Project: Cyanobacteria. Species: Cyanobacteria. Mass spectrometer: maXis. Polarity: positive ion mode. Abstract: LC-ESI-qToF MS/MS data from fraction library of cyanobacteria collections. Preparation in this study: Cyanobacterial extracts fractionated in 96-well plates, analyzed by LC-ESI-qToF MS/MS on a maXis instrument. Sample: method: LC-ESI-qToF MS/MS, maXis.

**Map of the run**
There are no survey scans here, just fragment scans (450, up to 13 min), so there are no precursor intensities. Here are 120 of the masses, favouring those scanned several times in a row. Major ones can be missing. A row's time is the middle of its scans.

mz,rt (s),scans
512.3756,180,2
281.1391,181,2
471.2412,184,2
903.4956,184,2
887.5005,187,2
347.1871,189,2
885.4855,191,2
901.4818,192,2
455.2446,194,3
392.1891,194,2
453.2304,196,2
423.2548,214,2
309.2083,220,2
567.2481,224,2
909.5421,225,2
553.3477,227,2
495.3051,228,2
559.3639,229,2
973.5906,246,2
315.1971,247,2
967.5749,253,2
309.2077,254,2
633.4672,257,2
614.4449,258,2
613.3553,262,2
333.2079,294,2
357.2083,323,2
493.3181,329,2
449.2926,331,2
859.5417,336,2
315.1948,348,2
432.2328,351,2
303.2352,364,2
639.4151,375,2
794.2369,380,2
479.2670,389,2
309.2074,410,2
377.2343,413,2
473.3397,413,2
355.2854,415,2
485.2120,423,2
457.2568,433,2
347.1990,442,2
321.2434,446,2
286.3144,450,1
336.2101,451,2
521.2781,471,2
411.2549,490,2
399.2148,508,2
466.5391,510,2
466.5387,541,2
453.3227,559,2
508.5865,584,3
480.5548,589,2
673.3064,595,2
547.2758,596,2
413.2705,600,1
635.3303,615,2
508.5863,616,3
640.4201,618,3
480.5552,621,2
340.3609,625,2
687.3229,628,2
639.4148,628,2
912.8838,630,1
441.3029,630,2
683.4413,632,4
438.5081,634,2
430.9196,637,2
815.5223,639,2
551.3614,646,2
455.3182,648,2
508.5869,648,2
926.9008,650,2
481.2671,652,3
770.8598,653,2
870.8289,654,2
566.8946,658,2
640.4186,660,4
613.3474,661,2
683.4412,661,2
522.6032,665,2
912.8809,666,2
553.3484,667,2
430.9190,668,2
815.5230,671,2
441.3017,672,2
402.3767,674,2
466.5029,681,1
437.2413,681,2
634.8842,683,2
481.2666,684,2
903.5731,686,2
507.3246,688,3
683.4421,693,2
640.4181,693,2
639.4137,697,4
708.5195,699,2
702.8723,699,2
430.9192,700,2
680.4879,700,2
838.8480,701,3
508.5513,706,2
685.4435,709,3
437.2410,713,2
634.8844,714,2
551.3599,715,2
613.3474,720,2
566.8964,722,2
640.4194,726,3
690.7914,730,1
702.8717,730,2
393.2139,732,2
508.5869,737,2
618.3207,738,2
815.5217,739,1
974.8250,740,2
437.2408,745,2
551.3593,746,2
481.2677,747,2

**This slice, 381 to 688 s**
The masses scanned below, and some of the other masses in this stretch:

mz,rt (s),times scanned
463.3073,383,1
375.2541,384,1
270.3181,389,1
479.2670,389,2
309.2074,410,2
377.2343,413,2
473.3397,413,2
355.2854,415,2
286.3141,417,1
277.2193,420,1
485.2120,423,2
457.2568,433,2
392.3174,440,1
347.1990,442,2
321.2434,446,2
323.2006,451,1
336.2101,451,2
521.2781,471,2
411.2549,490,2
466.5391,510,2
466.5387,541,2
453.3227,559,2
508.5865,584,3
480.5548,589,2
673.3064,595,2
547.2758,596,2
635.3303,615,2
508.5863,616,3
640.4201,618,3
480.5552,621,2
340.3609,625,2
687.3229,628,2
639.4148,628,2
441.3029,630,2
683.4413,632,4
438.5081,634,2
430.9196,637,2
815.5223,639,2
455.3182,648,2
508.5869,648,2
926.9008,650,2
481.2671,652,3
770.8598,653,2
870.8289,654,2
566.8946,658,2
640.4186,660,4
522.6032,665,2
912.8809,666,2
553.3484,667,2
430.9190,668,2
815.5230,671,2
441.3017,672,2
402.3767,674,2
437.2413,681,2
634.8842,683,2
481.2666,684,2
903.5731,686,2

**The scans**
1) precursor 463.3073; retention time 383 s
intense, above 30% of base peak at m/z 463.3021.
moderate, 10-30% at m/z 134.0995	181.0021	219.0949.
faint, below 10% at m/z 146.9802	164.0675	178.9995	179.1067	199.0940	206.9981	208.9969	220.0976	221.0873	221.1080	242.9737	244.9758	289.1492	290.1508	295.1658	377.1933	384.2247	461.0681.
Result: Tentative composition C25H44NaO6+. This ion alone may not settle the call.

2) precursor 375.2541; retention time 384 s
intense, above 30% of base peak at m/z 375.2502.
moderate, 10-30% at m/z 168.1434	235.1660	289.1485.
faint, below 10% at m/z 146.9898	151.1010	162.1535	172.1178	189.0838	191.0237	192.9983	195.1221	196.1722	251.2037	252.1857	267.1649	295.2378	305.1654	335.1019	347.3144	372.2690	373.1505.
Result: Tentative composition C21H36NaO4+. This ion alone may not settle the call.

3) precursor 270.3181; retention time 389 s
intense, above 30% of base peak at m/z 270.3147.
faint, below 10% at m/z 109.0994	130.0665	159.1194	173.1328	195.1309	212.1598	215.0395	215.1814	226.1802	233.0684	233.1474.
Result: Tentative composition C18H40N+. A better scan would help confirm this.

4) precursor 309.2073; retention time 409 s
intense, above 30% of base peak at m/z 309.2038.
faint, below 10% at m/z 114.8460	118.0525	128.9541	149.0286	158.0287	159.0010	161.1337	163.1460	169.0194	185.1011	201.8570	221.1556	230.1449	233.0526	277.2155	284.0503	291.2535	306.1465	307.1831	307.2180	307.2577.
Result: Tentative composition C16H30NaO4+. A better scan would help confirm this.

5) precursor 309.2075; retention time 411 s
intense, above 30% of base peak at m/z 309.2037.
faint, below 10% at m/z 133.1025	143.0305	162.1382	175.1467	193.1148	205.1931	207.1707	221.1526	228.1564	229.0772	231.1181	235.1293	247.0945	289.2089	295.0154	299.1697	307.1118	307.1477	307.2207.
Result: Tentative composition C16H30NaO4+. A better scan would help confirm this.

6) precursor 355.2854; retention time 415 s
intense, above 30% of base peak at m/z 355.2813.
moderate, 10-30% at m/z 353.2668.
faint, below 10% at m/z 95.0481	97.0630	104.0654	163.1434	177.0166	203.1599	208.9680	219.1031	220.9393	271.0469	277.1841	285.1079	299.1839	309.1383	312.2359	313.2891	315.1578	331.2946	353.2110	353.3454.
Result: Tentative composition C19H40NaO4+. This ion alone may not settle the call.

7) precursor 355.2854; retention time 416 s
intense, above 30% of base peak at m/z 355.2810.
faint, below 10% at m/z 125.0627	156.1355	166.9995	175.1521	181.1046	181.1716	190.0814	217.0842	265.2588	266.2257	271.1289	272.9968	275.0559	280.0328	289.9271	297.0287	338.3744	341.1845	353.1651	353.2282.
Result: Tentative composition C19H40NaO4+. This ion alone may not settle the call.

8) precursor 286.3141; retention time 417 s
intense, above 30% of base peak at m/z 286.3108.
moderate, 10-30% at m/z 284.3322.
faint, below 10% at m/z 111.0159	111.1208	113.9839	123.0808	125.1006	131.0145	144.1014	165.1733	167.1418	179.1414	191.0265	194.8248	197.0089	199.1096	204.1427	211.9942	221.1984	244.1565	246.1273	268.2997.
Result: Tentative composition C18H40NO+. A better scan would help confirm this.

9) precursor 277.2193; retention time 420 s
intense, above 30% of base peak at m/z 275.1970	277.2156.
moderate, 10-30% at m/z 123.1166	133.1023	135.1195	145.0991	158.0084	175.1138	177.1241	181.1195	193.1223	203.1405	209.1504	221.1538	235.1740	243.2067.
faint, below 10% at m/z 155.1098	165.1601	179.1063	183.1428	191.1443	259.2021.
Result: Tentative composition C18H29O2+. A better scan would help confirm this.

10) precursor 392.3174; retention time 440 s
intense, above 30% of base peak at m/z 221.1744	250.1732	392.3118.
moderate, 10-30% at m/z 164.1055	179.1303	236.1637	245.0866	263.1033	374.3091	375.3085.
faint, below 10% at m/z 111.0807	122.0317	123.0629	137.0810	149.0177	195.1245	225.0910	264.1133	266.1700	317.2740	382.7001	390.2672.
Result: Tentative composition C24H42NO3+. A better scan would help confirm this.

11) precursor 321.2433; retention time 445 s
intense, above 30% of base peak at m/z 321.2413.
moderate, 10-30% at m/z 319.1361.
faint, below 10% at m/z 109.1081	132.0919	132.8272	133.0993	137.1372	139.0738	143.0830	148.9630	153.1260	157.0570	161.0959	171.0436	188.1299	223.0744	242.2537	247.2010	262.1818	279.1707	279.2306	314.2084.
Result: The ion is C20H33O3+. A better scan would help confirm this.

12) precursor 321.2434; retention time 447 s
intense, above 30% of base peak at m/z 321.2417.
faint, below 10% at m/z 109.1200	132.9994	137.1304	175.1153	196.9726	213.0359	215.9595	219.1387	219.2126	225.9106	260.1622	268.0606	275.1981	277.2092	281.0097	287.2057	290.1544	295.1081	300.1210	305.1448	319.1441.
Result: The ion is C20H33O3+. A better scan would help confirm this.

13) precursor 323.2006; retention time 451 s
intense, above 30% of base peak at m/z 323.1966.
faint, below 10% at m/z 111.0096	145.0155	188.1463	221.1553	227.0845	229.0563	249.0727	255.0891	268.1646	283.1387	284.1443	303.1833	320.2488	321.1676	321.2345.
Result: Tentative composition C20H28NaO2+. This ion alone may not settle the call.

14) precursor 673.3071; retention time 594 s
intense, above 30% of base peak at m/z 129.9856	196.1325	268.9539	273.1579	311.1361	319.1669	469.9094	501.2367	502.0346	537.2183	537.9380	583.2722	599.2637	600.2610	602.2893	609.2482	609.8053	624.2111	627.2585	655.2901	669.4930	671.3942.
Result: Tentative composition C38H42N4NaO6+. A better scan would help confirm this.
Fragment ions: m/z 655.2901 C38H40N4NaO5+ (H2O lost) | m/z 627.2585 C36H36N4NaO5+ (C2H6O lost) | m/z 602.2893 C37H41NNaO5+ (CHN3O lost)

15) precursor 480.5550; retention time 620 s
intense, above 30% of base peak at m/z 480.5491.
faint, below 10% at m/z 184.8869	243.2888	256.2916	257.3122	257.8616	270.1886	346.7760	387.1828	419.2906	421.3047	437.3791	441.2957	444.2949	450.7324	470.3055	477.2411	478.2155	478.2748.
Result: Tentative composition C33H70N+. A better scan would help confirm this.

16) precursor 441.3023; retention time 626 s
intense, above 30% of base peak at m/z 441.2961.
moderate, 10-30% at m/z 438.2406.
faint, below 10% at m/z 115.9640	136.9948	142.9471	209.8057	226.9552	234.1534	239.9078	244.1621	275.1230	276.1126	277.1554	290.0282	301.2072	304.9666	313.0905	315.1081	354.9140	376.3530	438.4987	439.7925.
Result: Tentative composition C26H42NaO4+. A better scan would help confirm this.

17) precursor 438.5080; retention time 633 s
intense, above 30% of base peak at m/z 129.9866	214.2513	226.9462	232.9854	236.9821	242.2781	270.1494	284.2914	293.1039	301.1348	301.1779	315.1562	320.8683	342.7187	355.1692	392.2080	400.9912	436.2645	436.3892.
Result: Tentative composition C30H64N+. A better scan would help confirm this.

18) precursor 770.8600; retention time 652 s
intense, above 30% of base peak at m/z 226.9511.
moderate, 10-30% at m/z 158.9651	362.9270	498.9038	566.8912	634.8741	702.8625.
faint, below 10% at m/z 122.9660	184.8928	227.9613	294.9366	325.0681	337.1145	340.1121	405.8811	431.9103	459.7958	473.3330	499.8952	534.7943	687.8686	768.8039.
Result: Likely salt cluster ion: C11H7O18F6Na10+. A better scan would help confirm this.

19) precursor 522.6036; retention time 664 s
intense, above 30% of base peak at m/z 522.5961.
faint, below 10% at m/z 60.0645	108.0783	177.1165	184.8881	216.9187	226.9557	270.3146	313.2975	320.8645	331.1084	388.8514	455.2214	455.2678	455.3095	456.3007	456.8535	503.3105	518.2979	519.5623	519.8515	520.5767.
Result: Tentative composition C36H76N+. A better scan would help confirm this.

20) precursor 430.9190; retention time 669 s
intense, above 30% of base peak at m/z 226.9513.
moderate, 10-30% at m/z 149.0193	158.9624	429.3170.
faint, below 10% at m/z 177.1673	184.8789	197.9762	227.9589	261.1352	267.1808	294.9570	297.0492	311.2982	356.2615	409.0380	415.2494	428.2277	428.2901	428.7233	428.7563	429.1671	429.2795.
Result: Likely inorganic or metal-containing ion. A better scan would help confirm this.

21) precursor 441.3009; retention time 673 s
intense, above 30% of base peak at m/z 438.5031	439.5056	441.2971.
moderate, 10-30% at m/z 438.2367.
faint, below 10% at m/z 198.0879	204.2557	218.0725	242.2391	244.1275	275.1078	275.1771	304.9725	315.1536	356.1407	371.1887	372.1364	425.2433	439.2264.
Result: Tentative composition C26H42NaO4+. Some main peaks are unassigned, so the spectrum may be mixed.

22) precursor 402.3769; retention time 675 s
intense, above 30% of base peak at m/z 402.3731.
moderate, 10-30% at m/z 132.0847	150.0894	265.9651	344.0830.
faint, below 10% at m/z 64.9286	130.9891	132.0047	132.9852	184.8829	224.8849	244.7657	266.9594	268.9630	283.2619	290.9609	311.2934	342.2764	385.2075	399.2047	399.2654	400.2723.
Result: Tentative composition C27H48NO+. A better scan would help confirm this.

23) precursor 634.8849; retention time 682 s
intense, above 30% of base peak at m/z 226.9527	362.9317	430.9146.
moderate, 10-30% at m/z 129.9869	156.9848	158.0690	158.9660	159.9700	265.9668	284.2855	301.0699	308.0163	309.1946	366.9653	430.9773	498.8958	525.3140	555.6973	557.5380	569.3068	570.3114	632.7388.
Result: Likely inorganic or metal-containing ion. A better scan would help confirm this.

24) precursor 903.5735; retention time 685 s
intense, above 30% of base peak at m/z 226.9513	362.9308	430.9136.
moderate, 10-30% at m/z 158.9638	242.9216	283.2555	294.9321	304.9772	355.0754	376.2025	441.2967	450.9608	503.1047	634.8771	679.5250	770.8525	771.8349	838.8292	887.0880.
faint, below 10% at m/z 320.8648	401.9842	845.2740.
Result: Tentative composition C55H75N4O7+. A better scan would help confirm this. Some main peaks are unassigned, so the spectrum may be mixed.

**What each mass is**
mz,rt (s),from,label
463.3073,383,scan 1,tentatively C25H44NaO6+
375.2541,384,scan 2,tentatively C21H36NaO4+
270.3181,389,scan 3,tentatively C18H40N+
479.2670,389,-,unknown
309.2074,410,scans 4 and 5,tentatively C16H30NaO4+
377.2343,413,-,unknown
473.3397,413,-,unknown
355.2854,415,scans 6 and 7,tentatively C19H40NaO4+
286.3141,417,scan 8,tentatively C18H40NO+
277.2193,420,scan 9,tentatively C18H29O2+
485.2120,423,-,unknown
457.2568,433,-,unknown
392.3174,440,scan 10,tentatively C24H42NO3+
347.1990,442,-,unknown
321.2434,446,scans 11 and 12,probably C20H33O3+
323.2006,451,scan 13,tentatively C20H28NaO2+
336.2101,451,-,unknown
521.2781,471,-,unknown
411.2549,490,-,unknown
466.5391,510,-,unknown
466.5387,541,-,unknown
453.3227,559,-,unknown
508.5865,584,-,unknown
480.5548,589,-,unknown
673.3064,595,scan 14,tentatively C38H42N4NaO6+
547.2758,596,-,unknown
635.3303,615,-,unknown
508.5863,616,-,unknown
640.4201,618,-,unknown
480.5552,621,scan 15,tentatively C33H70N+
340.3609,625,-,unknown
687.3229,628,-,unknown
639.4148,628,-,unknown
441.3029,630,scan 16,tentatively C26H42NaO4+
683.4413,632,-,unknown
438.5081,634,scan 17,tentatively C30H64N+
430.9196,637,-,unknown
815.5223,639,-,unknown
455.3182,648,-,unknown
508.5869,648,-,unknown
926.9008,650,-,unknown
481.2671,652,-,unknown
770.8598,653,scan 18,probably a salt cluster ion
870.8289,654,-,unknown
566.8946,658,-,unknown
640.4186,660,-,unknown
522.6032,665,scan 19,tentatively C36H76N+
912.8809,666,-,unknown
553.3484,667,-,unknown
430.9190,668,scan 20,probably an inorganic or metal-containing ion
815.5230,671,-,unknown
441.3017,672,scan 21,tentatively C26H42NaO4+ (the spectrum may be mixed)
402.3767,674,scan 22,tentatively C27H48NO+
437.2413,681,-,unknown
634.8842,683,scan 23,probably an inorganic or metal-containing ion
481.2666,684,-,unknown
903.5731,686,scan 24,tentatively C55H75N4O7+ (the spectrum may be mixed)